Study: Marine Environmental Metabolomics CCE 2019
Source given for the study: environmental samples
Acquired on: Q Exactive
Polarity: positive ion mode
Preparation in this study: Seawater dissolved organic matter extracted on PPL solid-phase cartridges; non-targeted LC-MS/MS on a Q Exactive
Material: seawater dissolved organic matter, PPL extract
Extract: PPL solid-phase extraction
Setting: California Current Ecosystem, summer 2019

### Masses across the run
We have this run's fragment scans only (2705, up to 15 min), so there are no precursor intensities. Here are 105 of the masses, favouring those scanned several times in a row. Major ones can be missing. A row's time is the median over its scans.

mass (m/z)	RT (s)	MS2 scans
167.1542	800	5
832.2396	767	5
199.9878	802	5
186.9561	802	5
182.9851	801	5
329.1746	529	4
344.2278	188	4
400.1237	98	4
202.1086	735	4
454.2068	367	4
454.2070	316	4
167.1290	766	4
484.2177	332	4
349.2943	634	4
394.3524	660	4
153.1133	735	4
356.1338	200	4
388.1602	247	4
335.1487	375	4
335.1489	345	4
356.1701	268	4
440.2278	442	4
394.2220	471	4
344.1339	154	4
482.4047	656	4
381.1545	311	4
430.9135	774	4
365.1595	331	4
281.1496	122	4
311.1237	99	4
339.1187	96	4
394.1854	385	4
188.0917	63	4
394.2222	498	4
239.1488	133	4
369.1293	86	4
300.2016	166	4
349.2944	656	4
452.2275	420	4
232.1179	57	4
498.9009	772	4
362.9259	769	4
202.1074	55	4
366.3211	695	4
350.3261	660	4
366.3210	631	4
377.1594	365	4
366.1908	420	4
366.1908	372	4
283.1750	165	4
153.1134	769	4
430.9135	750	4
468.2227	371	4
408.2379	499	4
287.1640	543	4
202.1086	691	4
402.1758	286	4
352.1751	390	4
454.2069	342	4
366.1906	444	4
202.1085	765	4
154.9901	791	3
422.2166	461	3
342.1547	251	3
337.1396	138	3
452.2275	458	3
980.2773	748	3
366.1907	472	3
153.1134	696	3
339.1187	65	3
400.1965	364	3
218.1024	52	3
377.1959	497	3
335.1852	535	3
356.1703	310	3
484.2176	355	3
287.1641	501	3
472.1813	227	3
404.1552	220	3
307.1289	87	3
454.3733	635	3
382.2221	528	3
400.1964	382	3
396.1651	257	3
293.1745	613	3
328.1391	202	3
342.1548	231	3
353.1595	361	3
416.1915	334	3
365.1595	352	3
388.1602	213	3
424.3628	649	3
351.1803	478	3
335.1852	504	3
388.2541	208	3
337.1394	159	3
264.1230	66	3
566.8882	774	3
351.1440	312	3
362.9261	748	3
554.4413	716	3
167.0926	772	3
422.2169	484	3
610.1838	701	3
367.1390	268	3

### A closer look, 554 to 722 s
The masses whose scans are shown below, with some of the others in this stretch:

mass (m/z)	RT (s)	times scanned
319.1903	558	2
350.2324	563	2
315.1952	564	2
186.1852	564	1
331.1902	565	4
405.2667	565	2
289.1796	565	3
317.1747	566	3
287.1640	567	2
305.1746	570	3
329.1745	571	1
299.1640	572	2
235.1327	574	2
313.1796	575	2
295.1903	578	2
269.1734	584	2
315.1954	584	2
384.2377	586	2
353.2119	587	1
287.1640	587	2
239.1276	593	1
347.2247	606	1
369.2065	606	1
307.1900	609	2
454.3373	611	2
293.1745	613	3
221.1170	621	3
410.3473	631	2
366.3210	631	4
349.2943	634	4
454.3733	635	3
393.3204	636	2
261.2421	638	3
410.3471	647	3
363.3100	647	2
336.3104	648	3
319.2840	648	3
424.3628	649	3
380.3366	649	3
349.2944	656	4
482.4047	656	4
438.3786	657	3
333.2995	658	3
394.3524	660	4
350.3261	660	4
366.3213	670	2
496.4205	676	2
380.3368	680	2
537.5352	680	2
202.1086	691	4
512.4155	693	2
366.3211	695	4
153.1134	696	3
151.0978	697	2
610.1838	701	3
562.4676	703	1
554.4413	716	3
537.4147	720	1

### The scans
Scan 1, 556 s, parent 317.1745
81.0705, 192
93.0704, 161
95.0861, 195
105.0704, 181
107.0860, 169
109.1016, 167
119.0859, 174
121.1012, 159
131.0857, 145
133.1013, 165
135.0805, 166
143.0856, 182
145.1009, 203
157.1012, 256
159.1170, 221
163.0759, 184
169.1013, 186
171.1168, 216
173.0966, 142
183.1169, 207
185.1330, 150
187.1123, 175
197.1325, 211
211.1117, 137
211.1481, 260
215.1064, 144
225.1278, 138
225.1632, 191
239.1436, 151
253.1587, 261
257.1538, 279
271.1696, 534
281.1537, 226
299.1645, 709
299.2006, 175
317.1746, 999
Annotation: Likely formula C19H24O4 ([M+H]+, ion C19H25O4+).
Peaks:
  317.1746 precursor
  299.1645 C19H23O3+ (H2O lost)
  281.1537 C19H21O2+ (2 H2O lost)
  271.1696 C18H23O2+ (CH2O2 lost)
  257.1538 C17H21O2+ (C2H4O2 lost)
  253.1587 C18H21O+ (CH2O2 + H2O lost)
  239.1436 C17H19O+ (C2H6O3 lost)
  225.1278 C16H17O+ (C3H8O3 lost)
  215.1064 C14H15O2+
  211.1481 C16H19+
  211.1117 C15H15O+
  197.1325 C15H17+
  187.1123 C13H15O+
  185.1330 C14H17+
  183.1169 C14H15+
  173.0966 C12H13O+
  171.1168 C13H15+
  169.1013 C13H13+
  163.0759 C10H11O2+
  159.1170 C12H15+
  157.1012 C12H13+
  145.1009 C11H13+
  143.0856 C11H11+
  135.0805 C9H11O+
  133.1013 C10H13+
  131.0857 C10H11+
  121.1012 C9H13+
  119.0859 C9H11+
  109.1016 C8H13+
  107.0860 C8H11+
  105.0704 C8H9+
  95.0861 C7H11+
  93.0704 C7H9+
  81.0705 C6H9+

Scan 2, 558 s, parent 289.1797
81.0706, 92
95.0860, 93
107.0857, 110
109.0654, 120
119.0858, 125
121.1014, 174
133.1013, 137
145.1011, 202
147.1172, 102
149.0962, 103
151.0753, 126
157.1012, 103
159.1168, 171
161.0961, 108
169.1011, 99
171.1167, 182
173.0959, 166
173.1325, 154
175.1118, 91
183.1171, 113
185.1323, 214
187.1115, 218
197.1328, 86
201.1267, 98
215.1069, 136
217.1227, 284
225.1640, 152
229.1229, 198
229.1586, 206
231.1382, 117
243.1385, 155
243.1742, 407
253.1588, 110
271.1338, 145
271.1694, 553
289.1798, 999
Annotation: Ion formula C18H25O3+; adduct and structure open.
Peaks:
  289.1798 precursor
  271.1694 C18H23O2+ (H2O lost)
  253.1588 C18H21O+ (2 H2O lost)
  243.1742 C17H23O+ (CH2O2 lost)
  243.1385 C16H19O2+ (C2H6O lost)
  231.1382 C15H19O2+ (C3H6O lost)
  229.1586 C16H21O+ (C2H4O2 lost)
  229.1229 C15H17O2+ (C3H8O lost)
  225.1640 C17H21+ (CH2O2 + H2O lost)
  217.1227 C14H17O2+ (C4H8O lost)
  215.1069 C14H15O2+ (C4H10O lost)
  197.1328 C15H17+ (C3H8O3 lost)
  187.1115 C13H15O+
  185.1323 C14H17+
  183.1171 C14H15+
  175.1118 C12H15O+
  173.1325 C13H17+
  173.0959 C12H13O+
  171.1167 C13H15+
  169.1011 C13H13+
  161.0961 C11H13O+
  159.1168 C12H15+
  157.1012 C12H13+
  151.0753 C9H11O2+
  149.0962 C10H13O+
  147.1172 C11H15+
  145.1011 C11H13+
  133.1013 C10H13+
  121.1014 C9H13+
  119.0858 C9H11+
  109.0654 C7H9O+
  107.0857 C8H11+
  95.0860 C7H11+
  81.0706 C6H9+

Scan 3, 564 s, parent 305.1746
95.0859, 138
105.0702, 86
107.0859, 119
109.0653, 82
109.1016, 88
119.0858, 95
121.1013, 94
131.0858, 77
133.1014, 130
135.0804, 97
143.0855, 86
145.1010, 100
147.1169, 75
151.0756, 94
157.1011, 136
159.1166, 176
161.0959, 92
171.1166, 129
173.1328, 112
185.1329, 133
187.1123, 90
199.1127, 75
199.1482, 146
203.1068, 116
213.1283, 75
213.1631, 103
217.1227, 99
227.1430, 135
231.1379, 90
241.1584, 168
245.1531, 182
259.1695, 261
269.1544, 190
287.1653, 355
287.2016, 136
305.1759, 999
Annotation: Ion formula C18H25O4+; adduct and structure open.
Peaks:
  305.1759 precursor
  287.1653 C18H23O3+ (H2O lost)
  269.1544 C18H21O2+ (2 H2O lost)
  259.1695 C17H23O2+ (CH2O2 lost)
  231.1379 C15H19O2+ (C3H6O2 lost)
  227.1430 C16H19O+ (C2H6O3 lost)
  217.1227 C14H17O2+ (C4H8O2 lost)
  213.1283 C15H17O+ (C3H8O3 lost)
  203.1068 C13H15O2+
  199.1482 C15H19+
  199.1127 C14H15O+
  187.1123 C13H15O+
  185.1329 C14H17+
  173.1328 C13H17+
  171.1166 C13H15+
  161.0959 C11H13O+
  159.1166 C12H15+
  157.1011 C12H13+
  151.0756 C9H11O2+
  147.1169 C11H15+
  145.1010 C11H13+
  143.0855 C11H11+
  135.0804 C9H11O+
  133.1014 C10H13+
  131.0858 C10H11+
  121.1013 C9H13+
  119.0858 C9H11+
  109.1016 C8H13+
  109.0653 C7H9O+
  107.0859 C8H11+
  105.0702 C8H9+
  95.0859 C7H11+

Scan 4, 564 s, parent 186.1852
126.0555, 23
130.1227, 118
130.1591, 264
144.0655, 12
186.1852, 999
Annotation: Likely formula C11H23NO ([M+H]+, ion C11H24NO+).
Candidates for C11H23NO [M+H]+, with the chance of each:
  N,N-dibutylpropanamide, CCCCN(CCCC)C(=O)CC: 31%
  none of these: 69%
Peaks:
  186.1852 precursor
  130.1591 C8H20N+ (C3H4O lost)
  130.1227 C7H16NO+ (C4H8 lost)

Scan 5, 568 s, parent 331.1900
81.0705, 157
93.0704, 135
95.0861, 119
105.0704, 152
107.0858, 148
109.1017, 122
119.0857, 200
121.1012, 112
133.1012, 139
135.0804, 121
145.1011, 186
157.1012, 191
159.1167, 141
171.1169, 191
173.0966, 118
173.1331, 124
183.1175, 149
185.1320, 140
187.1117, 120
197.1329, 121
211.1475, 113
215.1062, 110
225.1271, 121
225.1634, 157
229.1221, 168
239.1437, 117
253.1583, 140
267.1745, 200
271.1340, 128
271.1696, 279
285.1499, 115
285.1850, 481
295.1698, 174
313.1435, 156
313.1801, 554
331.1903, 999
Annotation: Ion formula C20H27O4+; adduct and structure open.
Peaks:
  331.1903 precursor
  313.1801 C20H25O3+ (H2O lost)
  295.1698 C20H23O2+ (2 H2O lost)
  285.1850 C19H25O2+ (CH2O2 lost)
  285.1499 C18H21O3+ (C2H6O lost)
  271.1696 C18H23O2+ (C2H4O2 lost)
  271.1340 C17H19O3+ (C3H8O lost)
  267.1745 C19H23O+ (CH2O2 + H2O lost)
  239.1437 C17H19O+ (C3H8O3 lost)
  197.1329 C15H17+
  187.1117 C13H15O+
  183.1175 C14H15+
  173.1331 C13H17+
  173.0966 C12H13O+
  171.1169 C13H15+
  159.1167 C12H15+
  157.1012 C12H13+
  145.1011 C11H13+
  135.0804 C9H11O+
  133.1012 C10H13+
  121.1012 C9H13+
  119.0857 C9H11+
  109.1017 C8H13+
  107.0858 C8H11+
  105.0704 C8H9+
  95.0861 C7H11+
  93.0704 C7H9+
  81.0705 C6H9+

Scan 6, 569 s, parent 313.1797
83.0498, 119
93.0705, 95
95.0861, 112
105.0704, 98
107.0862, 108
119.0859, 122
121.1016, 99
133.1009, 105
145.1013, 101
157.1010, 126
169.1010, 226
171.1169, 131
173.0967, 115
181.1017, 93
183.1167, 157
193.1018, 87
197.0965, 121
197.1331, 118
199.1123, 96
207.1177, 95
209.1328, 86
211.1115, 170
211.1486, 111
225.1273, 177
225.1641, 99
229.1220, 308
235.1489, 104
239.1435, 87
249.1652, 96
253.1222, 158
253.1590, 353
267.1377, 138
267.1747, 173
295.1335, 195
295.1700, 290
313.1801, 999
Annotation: Ion formula C20H25O3+; adduct and structure open.
Peaks:
  313.1801 precursor
  295.1700 C20H23O2+ (H2O lost)
  267.1747 C19H23O+ (CH2O2 lost)
  253.1590 C18H21O+ (C2H4O2 lost)
  249.1652 C19H21+ (CH2O2 + H2O lost)
  239.1435 C17H19O+ (C3H6O2 lost)
  235.1489 C18H19+ (C2H6O3 lost)
  225.1641 C17H21+ (C3H4O3 lost)
  225.1273 C16H17O+ (C4H8O2 lost)
  211.1486 C16H19+
  209.1328 C16H17+
  207.1177 C16H15+
  199.1123 C14H15O+
  197.1331 C15H17+
  197.0965 C14H13O+
  193.1018 C15H13+
  183.1167 C14H15+
  181.1017 C14H13+
  173.0967 C12H13O+
  171.1169 C13H15+
  169.1010 C13H13+
  157.1010 C12H13+
  145.1013 C11H13+
  133.1009 C10H13+
  121.1016 C9H13+
  119.0859 C9H11+
  107.0862 C8H11+
  105.0704 C8H9+
  95.0861 C7H11+
  93.0705 C7H9+
  83.0498 C5H7O+

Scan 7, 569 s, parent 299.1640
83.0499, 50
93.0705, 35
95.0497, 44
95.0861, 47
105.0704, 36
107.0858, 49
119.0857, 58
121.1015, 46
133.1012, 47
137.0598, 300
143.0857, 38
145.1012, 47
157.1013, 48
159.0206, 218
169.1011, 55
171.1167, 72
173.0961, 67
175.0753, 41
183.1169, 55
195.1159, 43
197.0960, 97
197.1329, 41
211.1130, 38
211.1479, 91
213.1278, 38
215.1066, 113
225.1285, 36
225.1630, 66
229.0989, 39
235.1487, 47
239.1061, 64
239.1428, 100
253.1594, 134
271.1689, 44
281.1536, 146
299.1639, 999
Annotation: Ion formula C19H23O3+; adduct and structure open.
Peaks:
  299.1639 precursor
  281.1536 C19H21O2+ (H2O lost)
  253.1594 C18H21O+ (CH2O2 lost)
  235.1487 C18H19+ (CH2O2 + H2O lost)
  225.1285 C16H17O+ (C3H6O2 lost)
  215.1066 C14H15O2+ (C5H8O lost)
  213.1278 C15H17O+ (C4H6O2 lost)
  211.1479 C16H19+ (C3H4O3 lost)
  211.1130 C15H15O+ (C4H8O2 lost)
  197.1329 C15H17+
  197.0960 C14H13O+
  183.1169 C14H15+
  175.0753 C11H11O2+
  173.0961 C12H13O+
  171.1167 C13H15+
  169.1011 C13H13+
  157.1013 C12H13+
  145.1012 C11H13+
  143.0857 C11H11+
  137.0598 C8H9O2+
  133.1012 C10H13+
  121.1015 C9H13+
  119.0857 C9H11+
  107.0858 C8H11+
  105.0704 C8H9+
  95.0861 C7H11+
  95.0497 C6H7O+
  93.0705 C7H9+
  83.0499 C5H7O+

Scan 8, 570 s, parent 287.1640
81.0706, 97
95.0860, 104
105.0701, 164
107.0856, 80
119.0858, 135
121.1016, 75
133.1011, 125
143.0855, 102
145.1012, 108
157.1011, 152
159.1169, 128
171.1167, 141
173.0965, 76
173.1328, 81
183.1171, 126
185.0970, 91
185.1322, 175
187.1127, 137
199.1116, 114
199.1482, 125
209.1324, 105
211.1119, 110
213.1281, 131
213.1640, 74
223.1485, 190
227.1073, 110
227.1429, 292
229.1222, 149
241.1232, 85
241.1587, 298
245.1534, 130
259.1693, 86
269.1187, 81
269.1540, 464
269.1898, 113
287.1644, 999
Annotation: Ion formula C18H23O3+; adduct and structure open.
Peaks:
  287.1644 precursor
  269.1540 C18H21O2+ (H2O lost)
  259.1693 C17H23O2+ (CO lost)
  241.1587 C17H21O+ (CH2O2 lost)
  241.1232 C16H17O2+ (C2H6O lost)
  229.1222 C15H17O2+ (C3H6O lost)
  227.1429 C16H19O+ (C2H4O2 lost)
  227.1073 C15H15O2+ (C3H8O lost)
  223.1485 C17H19+ (CH2O2 + H2O lost)
  213.1640 C16H21+ (C2H2O3 lost)
  213.1281 C15H17O+ (C3H6O2 lost)
  211.1119 C15H15O+ (C3H8O2 lost)
  209.1324 C16H17+ (C2H6O3 lost)
  199.1482 C15H19+ (C3H4O3 lost)
  199.1116 C14H15O+ (C4H8O2 lost)
  187.1127 C13H15O+
  185.1322 C14H17+
  185.0970 C13H13O+
  183.1171 C14H15+
  173.1328 C13H17+
  173.0965 C12H13O+
  171.1167 C13H15+
  159.1169 C12H15+
  157.1011 C12H13+
  145.1012 C11H13+
  143.0855 C11H11+
  133.1011 C10H13+
  121.1016 C9H13+
  119.0858 C9H11+
  107.0856 C8H11+
  105.0701 C8H9+
  95.0860 C7H11+
  81.0706 C6H9+

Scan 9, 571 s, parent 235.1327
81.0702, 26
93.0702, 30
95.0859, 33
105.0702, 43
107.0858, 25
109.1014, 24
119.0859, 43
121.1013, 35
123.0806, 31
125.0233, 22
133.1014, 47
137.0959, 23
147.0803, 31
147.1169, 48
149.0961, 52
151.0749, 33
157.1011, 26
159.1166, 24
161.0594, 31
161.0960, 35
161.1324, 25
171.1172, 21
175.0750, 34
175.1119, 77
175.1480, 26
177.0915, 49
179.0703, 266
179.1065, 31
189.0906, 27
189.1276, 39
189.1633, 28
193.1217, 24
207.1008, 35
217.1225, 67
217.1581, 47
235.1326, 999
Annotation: Ion formula C14H19O3+; adduct and structure open.
Peaks:
  235.1326 precursor
  217.1225 C14H17O2+ (H2O lost)
  189.1276 C13H17O+ (CH2O2 lost)
  179.1065 C11H15O2+ (C3H4O lost)
  179.0703 C10H11O3+ (C4H8 lost)
  177.0915 C11H13O2+ (C3H6O lost)
  175.1119 C12H15O+ (C2H4O2 lost)
  175.0750 C11H11O2+ (C3H8O lost)
  171.1172 C13H15+ (CH2O2 + H2O lost)
  161.1324 C12H17+ (C2H2O3 lost)
  161.0960 C11H13O+ (C3H6O2 lost)
  161.0594 C10H9O2+ (C4H10O lost)
  159.1166 C12H15+ (C2H4O3 lost)
  157.1011 C12H13+ (C2H6O3 lost)
  151.0749 C9H11O2+ (C5H8O lost)
  149.0961 C10H13O+ (C4H6O2 lost)
  147.1169 C11H15+ (C3H4O3 lost)
  147.0803 C10H11O+ (C4H8O2 lost)
  137.0959 C9H13O+ (C5H6O2 lost)
  133.1014 C10H13+
  125.0233 C6H5O3+
  123.0806 C8H11O+
  121.1013 C9H13+
  119.0859 C9H11+
  109.1014 C8H13+
  107.0858 C8H11+
  105.0702 C8H9+
  95.0859 C7H11+
  93.0702 C7H9+
  81.0702 C6H9+

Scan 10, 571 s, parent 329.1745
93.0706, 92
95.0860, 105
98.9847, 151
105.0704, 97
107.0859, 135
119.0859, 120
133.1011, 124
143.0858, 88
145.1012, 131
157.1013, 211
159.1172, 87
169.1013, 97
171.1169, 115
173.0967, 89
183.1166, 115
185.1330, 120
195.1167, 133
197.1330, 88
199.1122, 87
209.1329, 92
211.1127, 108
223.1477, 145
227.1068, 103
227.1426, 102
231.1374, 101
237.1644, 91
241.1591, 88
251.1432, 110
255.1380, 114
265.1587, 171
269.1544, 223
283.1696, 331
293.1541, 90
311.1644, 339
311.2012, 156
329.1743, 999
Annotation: Ion formula C20H25O4+; adduct and structure open.
Peaks:
  329.1743 precursor
  311.1644 C20H23O3+ (H2O lost)
  293.1541 C20H21O2+ (2 H2O lost)
  283.1696 C19H23O2+ (CH2O2 lost)
  269.1544 C18H21O2+ (C2H4O2 lost)
  265.1587 C19H21O+ (CH2O2 + H2O lost)
  255.1380 C17H19O2+ (C3H6O2 lost)
  251.1432 C18H19O+ (C2H6O3 lost)
  241.1591 C17H21O+ (C3H4O3 lost)
  237.1644 C18H21+ (C2H4O4 lost)
  227.1068 C15H15O2+
  211.1127 C15H15O+
  209.1329 C16H17+
  199.1122 C14H15O+
  197.1330 C15H17+
  195.1167 C15H15+
  185.1330 C14H17+
  183.1166 C14H15+
  173.0967 C12H13O+
  171.1169 C13H15+
  169.1013 C13H13+
  159.1172 C12H15+
  157.1013 C12H13+
  145.1012 C11H13+
  143.0858 C11H11+
  133.1011 C10H13+
  119.0859 C9H11+
  107.0859 C8H11+
  105.0704 C8H9+
  95.0860 C7H11+
  93.0706 C7H9+

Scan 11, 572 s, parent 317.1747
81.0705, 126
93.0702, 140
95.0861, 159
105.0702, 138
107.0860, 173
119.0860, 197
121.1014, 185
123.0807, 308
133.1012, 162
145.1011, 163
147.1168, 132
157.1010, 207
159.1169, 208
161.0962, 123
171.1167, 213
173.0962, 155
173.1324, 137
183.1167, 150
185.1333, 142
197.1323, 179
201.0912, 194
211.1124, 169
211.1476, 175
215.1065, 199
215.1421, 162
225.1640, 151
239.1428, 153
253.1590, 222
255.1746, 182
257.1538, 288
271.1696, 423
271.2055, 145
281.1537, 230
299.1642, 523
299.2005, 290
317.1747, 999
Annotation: Ion formula C19H25O4+; adduct and structure open.
Peaks:
  317.1747 precursor
  299.1642 C19H23O3+ (H2O lost)
  281.1537 C19H21O2+ (2 H2O lost)
  271.1696 C18H23O2+ (CH2O2 lost)
  257.1538 C17H21O2+ (C2H4O2 lost)
  255.1746 C18H23O+ (CH2O3 lost)
  253.1590 C18H21O+ (CH2O2 + H2O lost)
  225.1640 C17H21+ (C2H4O4 lost)
  215.1065 C14H15O2+
  211.1124 C15H15O+
  201.0912 C13H13O2+
  197.1323 C15H17+
  185.1333 C14H17+
  183.1167 C14H15+
  173.1324 C13H17+
  173.0962 C12H13O+
  171.1167 C13H15+
  161.0962 C11H13O+
  159.1169 C12H15+
  157.1010 C12H13+
  147.1168 C11H15+
  145.1011 C11H13+
  133.1012 C10H13+
  123.0807 C8H11O+
  121.1014 C9H13+
  119.0860 C9H11+
  107.0860 C8H11+
  105.0702 C8H9+
  95.0861 C7H11+
  93.0702 C7H9+
  81.0705 C6H9+

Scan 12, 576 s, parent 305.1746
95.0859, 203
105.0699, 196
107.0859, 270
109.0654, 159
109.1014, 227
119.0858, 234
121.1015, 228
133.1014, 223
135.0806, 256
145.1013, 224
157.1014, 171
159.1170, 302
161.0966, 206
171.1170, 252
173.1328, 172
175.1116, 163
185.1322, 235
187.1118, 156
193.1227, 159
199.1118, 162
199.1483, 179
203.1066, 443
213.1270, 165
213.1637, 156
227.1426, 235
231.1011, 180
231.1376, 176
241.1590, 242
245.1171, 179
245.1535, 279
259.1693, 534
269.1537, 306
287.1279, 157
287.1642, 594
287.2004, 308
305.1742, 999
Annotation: Ion formula C18H25O4+; adduct and structure open.
Peaks:
  305.1742 precursor
  287.1642 C18H23O3+ (H2O lost)
  269.1537 C18H21O2+ (2 H2O lost)
  259.1693 C17H23O2+ (CH2O2 lost)
  245.1171 C15H17O3+ (C3H8O lost)
  241.1590 C17H21O+ (CH2O2 + H2O lost)
  213.1637 C16H21+ (C2H4O4 lost)
  203.1066 C13H15O2+
  199.1483 C15H19+
  199.1118 C14H15O+
  193.1227 C12H17O2+
  187.1118 C13H15O+
  185.1322 C14H17+
  175.1116 C12H15O+
  173.1328 C13H17+
  171.1170 C13H15+
  161.0966 C11H13O+
  159.1170 C12H15+
  157.1014 C12H13+
  145.1013 C11H13+
  135.0806 C9H11O+
  133.1014 C10H13+
  121.1015 C9H13+
  119.0858 C9H11+
  109.1014 C8H13+
  109.0654 C7H9O+
  107.0859 C8H11+
  105.0699 C8H9+
  95.0859 C7H11+

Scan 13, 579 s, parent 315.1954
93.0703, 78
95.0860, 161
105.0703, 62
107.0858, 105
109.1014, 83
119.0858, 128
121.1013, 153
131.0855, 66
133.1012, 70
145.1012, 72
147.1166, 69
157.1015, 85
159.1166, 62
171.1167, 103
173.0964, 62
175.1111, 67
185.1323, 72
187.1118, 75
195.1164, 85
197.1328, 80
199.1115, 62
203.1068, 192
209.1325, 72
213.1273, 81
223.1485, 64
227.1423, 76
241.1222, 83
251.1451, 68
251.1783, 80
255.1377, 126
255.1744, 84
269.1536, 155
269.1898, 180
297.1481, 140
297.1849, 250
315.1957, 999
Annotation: Ion formula C20H27O3+; adduct and structure open.
Peaks:
  315.1957 precursor
  297.1849 C20H25O2+ (H2O lost)
  269.1536 C18H21O2+ (C2H6O lost)
  255.1744 C18H23O+ (C2H4O2 lost)
  241.1222 C16H17O2+ (C4H10O lost)
  223.1485 C17H19+ (C3H8O3 lost)
  213.1273 C15H17O+
  209.1325 C16H17+
  203.1068 C13H15O2+
  199.1115 C14H15O+
  197.1328 C15H17+
  187.1118 C13H15O+
  185.1323 C14H17+
  173.0964 C12H13O+
  171.1167 C13H15+
  159.1166 C12H15+
  157.1015 C12H13+
  147.1166 C11H15+
  145.1012 C11H13+
  133.1012 C10H13+
  131.0855 C10H11+
  121.1013 C9H13+
  119.0858 C9H11+
  109.1014 C8H13+
  107.0858 C8H11+
  105.0703 C8H9+
  95.0860 C7H11+
  93.0703 C7H9+

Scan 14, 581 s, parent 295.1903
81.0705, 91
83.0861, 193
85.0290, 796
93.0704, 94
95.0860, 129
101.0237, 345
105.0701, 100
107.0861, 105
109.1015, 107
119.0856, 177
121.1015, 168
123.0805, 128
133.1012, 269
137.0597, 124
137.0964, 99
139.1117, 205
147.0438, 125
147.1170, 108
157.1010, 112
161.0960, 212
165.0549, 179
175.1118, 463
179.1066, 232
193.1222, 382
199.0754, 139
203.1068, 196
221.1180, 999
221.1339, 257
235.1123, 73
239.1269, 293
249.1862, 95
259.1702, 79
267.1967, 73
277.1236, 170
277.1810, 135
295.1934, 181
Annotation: Likely formula C17H26O4 ([M+H]+, ion C17H27O4+).
Peaks:
  295.1934 precursor
  277.1810 C17H25O3+ (H2O lost)
  267.1967 C16H27O3+ (CO lost)
  259.1702 C17H23O2+ (2 H2O lost)
  249.1862 C16H25O2+ (CH2O2 lost)
  221.1180 C13H17O3+ (C4H10O lost)
  193.1222 C12H17O2+
  179.1066 C11H15O2+
  175.1118 C12H15O+
  165.0549 C9H9O3+
  161.0960 C11H13O+
  157.1010 C12H13+
  147.1170 C11H15+
  147.0438 C9H7O2+
  139.1117 C9H15O+
  137.0964 C9H13O+
  137.0597 C8H9O2+
  133.1012 C10H13+
  123.0805 C8H11O+
  121.1015 C9H13+
  119.0856 C9H11+
  109.1015 C8H13+
  107.0861 C8H11+
  105.0701 C8H9+
  101.0237 C4H5O3+
  95.0860 C7H11+
  93.0704 C7H9+
  85.0290 C4H5O2+
  83.0861 C6H11+
  81.0705 C6H9+

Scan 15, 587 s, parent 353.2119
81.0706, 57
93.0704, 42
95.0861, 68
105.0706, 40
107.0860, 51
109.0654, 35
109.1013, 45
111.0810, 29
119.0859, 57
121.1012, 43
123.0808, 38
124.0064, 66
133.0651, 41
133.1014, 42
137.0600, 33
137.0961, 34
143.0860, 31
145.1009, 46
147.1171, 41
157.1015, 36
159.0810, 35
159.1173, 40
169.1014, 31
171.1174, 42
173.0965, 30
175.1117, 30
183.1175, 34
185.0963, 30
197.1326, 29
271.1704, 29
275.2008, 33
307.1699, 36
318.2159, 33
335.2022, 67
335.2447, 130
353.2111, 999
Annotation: Best ion formula, uncertain: C23H29O3+. This ion alone may not settle the call.
Peaks:
  353.2111 precursor
  335.2022 C23H27O2+ (H2O lost)
  307.1699 C21H23O2+ (C2H6O lost)
  271.1704 C18H23O2+ (C5H6O lost)
  197.1326 C15H17+
  185.0963 C13H13O+
  183.1175 C14H15+
  175.1117 C12H15O+
  173.0965 C12H13O+
  171.1174 C13H15+
  169.1014 C13H13+
  159.1173 C12H15+
  159.0810 C11H11O+
  157.1015 C12H13+
  147.1171 C11H15+
  145.1009 C11H13+
  143.0860 C11H11+
  137.0961 C9H13O+
  137.0600 C8H9O2+
  133.1014 C10H13+
  133.0651 C9H9O+
  123.0808 C8H11O+
  121.1012 C9H13+
  119.0859 C9H11+
  111.0810 C7H11O+
  109.1013 C8H13+
  109.0654 C7H9O+
  107.0860 C8H11+
  105.0706 C8H9+
  95.0861 C7H11+
  93.0704 C7H9+
  81.0706 C6H9+

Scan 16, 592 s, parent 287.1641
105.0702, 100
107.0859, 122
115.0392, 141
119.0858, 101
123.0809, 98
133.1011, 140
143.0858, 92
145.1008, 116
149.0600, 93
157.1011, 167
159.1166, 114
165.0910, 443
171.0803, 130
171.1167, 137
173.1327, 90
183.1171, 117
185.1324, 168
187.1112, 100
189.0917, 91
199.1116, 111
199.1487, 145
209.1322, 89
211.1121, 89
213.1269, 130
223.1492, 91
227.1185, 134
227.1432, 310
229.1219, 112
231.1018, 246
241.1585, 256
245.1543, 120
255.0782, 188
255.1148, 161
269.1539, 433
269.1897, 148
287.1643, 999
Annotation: Ion formula C18H23O3+; adduct and structure open.
Peaks:
  287.1643 precursor
  269.1539 C18H21O2+ (H2O lost)
  245.1543 C16H21O2+ (C2H2O lost)
  231.1018 C14H15O3+ (C4H8 lost)
  227.1432 C16H19O+ (C2H4O2 lost)
  223.1492 C17H19+ (CH2O2 + H2O lost)
  211.1121 C15H15O+ (C3H8O2 lost)
  209.1322 C16H17+ (C2H6O3 lost)
  199.1487 C15H19+ (C3H4O3 lost)
  199.1116 C14H15O+ (C4H8O2 lost)
  189.0917 C12H13O2+ (C6H10O lost)
  185.1324 C14H17+
  183.1171 C14H15+
  173.1327 C13H17+
  171.1167 C13H15+
  171.0803 C12H11O+
  165.0910 C10H13O2+
  159.1166 C12H15+
  157.1011 C12H13+
  149.0600 C9H9O2+
  145.1008 C11H13+
  143.0858 C11H11+
  133.1011 C10H13+
  123.0809 C8H11O+
  119.0858 C9H11+
  115.0392 C5H7O3+
  107.0859 C8H11+
  105.0702 C8H9+

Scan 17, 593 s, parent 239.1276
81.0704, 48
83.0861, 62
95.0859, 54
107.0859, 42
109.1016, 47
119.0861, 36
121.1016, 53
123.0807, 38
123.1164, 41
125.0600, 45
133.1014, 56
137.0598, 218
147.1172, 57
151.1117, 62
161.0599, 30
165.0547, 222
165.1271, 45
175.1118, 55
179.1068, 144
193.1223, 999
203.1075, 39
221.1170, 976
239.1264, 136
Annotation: Likely formula C13H18O4 ([M+H]+, ion C13H19O4+).
Peaks:
  239.1264 precursor
  193.1223 C12H17O2+ (CH2O2 lost)
  179.1068 C11H15O2+ (C2H4O2 lost)
  175.1118 C12H15O+ (CH2O2 + H2O lost)
  165.1271 C11H17O+ (C2H2O3 lost)
  165.0547 C9H9O3+ (C4H10O lost)
  151.1117 C10H15O+ (C3H4O3 lost)
  147.1172 C11H15+ (C2H4O4 lost)
  137.0598 C8H9O2+
  133.1014 C10H13+
  125.0600 C7H9O2+
  123.1164 C9H15+
  121.1016 C9H13+
  109.1016 C8H13+
  107.0859 C8H11+
  95.0859 C7H11+
  83.0861 C6H11+
  81.0704 C6H9+

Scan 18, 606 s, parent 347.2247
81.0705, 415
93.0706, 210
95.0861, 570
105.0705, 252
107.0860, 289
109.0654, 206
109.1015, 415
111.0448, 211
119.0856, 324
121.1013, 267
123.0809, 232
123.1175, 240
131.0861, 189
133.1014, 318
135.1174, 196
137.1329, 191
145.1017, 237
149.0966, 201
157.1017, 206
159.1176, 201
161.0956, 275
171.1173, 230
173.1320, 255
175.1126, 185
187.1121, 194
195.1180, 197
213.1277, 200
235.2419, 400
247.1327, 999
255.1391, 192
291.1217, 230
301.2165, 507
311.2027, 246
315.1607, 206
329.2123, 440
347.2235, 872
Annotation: Best ion formula, uncertain: C18H35O4S+. This ion alone may not settle the call.
Peaks:
  347.2235 precursor
  235.2419 C17H31+
  187.1121 C13H15O+
  175.1126 C12H15O+
  171.1173 C13H15+
  159.1176 C12H15+
  157.1017 C12H13+
  149.0966 C10H13O+
  145.1017 C11H13+
  137.1329 C10H17+
  135.1174 C10H15+
  133.1014 C10H13+
  131.0861 C10H11+
  123.1175 C9H15+
  123.0809 C8H11O+
  121.1013 C9H13+
  119.0856 C9H11+
  111.0448 C6H7O2+
  109.1015 C8H13+
  109.0654 C7H9O+
  107.0860 C8H11+
  105.0705 C8H9+
  95.0861 C7H11+
  93.0706 C7H9+
  81.0705 C6H9+

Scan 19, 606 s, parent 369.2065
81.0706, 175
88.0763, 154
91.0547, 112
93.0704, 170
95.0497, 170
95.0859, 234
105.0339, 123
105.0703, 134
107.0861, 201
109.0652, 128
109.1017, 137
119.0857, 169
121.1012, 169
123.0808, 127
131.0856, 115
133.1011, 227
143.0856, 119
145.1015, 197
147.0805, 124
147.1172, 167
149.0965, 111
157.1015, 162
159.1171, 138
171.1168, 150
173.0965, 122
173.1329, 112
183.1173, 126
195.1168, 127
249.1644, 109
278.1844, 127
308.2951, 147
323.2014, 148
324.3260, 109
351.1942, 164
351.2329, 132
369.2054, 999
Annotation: Best ion formula, uncertain: C23H29O4+.
Peaks:
  369.2054 precursor
  323.2014 C22H27O2+ (CH2O2 lost)
  249.1644 C19H21+
  195.1168 C15H15+
  183.1173 C14H15+
  173.1329 C13H17+
  173.0965 C12H13O+
  171.1168 C13H15+
  159.1171 C12H15+
  157.1015 C12H13+
  149.0965 C10H13O+
  147.1172 C11H15+
  147.0805 C10H11O+
  145.1015 C11H13+
  143.0856 C11H11+
  133.1011 C10H13+
  131.0856 C10H11+
  123.0808 C8H11O+
  121.1012 C9H13+
  119.0857 C9H11+
  109.1017 C8H13+
  109.0652 C7H9O+
  107.0861 C8H11+
  105.0703 C8H9+
  105.0339 C7H5O+
  95.0859 C7H11+
  95.0497 C6H7O+
  93.0704 C7H9+
  91.0547 C7H7+
  81.0706 C6H9+

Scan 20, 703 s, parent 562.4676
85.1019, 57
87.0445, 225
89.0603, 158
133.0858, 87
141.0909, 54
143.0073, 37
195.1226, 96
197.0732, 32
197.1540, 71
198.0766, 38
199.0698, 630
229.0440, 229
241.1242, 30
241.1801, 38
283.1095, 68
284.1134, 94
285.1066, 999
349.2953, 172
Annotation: Small ions: 89.0603 C4H9O2+, 87.0445 C4H7O2+, 85.1019 C6H13+. Often a marker: 89.0603 (polyethylene glycol unit); isomers are possible. No formula scored well. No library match.

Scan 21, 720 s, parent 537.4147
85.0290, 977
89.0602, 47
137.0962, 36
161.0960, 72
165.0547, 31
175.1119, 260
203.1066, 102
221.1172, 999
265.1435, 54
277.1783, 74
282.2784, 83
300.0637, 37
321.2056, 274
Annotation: Best ion formula, uncertain: C32H57O6+. This ion alone may not settle the call.
Peaks:
  265.1435 C15H21O4+
  221.1172 C13H17O3+
  203.1066 C13H15O2+
  175.1119 C12H15O+
  161.0960 C11H13O+
  85.0290 C4H5O2+

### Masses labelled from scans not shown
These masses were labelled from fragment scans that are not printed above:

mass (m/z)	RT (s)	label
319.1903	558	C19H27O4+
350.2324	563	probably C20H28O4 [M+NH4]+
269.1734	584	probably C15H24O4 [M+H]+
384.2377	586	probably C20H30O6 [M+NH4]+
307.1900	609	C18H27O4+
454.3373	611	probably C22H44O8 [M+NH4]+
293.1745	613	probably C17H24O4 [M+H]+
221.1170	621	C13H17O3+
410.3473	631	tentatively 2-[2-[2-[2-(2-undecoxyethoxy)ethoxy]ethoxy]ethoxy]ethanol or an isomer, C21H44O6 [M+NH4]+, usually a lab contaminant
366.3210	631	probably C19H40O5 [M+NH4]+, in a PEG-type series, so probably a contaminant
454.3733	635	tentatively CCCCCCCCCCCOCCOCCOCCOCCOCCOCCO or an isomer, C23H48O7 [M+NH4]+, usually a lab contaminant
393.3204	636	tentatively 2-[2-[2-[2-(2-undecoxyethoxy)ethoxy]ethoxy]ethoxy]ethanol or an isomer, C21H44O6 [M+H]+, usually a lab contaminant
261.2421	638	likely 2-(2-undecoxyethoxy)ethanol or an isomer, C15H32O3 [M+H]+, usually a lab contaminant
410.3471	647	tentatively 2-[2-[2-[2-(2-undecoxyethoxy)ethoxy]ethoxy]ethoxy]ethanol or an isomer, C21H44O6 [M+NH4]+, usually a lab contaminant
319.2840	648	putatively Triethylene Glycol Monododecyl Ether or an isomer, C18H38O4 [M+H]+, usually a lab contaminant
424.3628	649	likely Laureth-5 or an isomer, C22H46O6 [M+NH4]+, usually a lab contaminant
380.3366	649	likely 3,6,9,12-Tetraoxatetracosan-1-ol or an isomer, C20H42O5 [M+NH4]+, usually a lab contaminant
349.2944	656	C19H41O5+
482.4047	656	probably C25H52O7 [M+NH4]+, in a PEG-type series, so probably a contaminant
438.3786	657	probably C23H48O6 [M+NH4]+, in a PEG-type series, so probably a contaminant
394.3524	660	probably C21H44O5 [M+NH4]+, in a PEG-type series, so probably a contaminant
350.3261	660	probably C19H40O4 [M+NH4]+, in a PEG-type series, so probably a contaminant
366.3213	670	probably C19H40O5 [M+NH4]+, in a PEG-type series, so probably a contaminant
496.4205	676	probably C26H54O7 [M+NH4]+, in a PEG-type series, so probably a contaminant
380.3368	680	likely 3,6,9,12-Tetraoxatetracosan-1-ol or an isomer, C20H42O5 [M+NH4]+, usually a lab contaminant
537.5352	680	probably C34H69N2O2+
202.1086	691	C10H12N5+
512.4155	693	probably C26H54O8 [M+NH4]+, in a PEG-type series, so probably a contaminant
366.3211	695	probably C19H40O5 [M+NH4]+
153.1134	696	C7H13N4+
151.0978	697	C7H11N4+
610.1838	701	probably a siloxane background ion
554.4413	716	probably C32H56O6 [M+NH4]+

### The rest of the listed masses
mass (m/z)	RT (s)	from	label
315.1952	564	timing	probably [M+H-H2O]+ of the molecule that gives 350.2324 (C20H28O4)
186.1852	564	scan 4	probably C11H23NO [M+H]+
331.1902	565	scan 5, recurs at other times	C20H27O4+ (perhaps background, or a peak's tail)
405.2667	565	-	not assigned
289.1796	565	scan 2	C18H25O3+
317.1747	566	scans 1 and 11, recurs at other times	probably C19H24O4 [M+H]+ (perhaps background, or a peak's tail)
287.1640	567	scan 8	C18H23O3+
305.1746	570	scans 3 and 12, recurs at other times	C18H25O4+ (perhaps background, or a peak's tail)
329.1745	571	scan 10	C20H25O4+
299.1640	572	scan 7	C19H23O3+
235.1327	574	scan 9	C14H19O3+
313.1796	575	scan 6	C20H25O3+
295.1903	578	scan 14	probably C17H26O4 [M+H]+
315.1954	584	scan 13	C20H27O3+
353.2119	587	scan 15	tentatively C23H29O3+
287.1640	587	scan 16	C18H23O3+
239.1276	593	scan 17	probably C13H18O4 [M+H]+
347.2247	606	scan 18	tentatively C18H35O4S+
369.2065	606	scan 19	tentatively C23H29O4+
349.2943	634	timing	probably [M+H]+ of the molecule that gives 366.3210 (C19H40O5), in a PEG-type series, so probably a contaminant
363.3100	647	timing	probably [M+H]+ of the molecule that gives 380.3366 (likely 3,6,9,12-Tetraoxatetracosan-1-ol or an isomer), usually a lab contaminant
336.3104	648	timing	probably [M+NH4]+ of the molecule that gives 319.2840 (putatively Triethylene Glycol Monododecyl Ether or an isomer), usually a lab contaminant
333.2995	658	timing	probably [M+H]+ of the molecule that gives 350.3261 (C19H40O4), in a PEG-type series, so probably a contaminant
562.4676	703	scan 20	not assigned
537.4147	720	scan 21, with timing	probably [M+H]+ of the molecule that gives 554.4413 (C32H56O6)

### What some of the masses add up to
- At 563 s, 2 masses probably come from one molecule, C20H28O4: 350.2324 [M+NH4]+ and 315.1952 [M+H-H2O]+.
- At 631 s, 2 masses probably come from one molecule, C19H40O5, in a PEG-type series, so probably a contaminant: 366.3210 [M+NH4]+ and 349.2943 [M+H]+.
- At 648 s, 2 masses probably come from one molecule, putatively Triethylene Glycol Monododecyl Ether or an isomer (C18H38O4), usually a lab contaminant: 319.2840 [M+H]+ and 336.3104 [M+NH4]+.
- At 649 s, 2 masses probably come from one molecule, likely 3,6,9,12-Tetraoxatetracosan-1-ol or an isomer (C20H42O5), usually a lab contaminant: 380.3366 [M+NH4]+ and 363.3100 [M+H]+.
- At 660 s, 2 masses probably come from one molecule, C19H40O4, in a PEG-type series, so probably a contaminant: 350.3261 [M+NH4]+ and 333.2995 [M+H]+.
- At 716 s, 2 masses probably come from one molecule, C32H56O6: 554.4413 [M+NH4]+ and 537.4147 [M+H]+.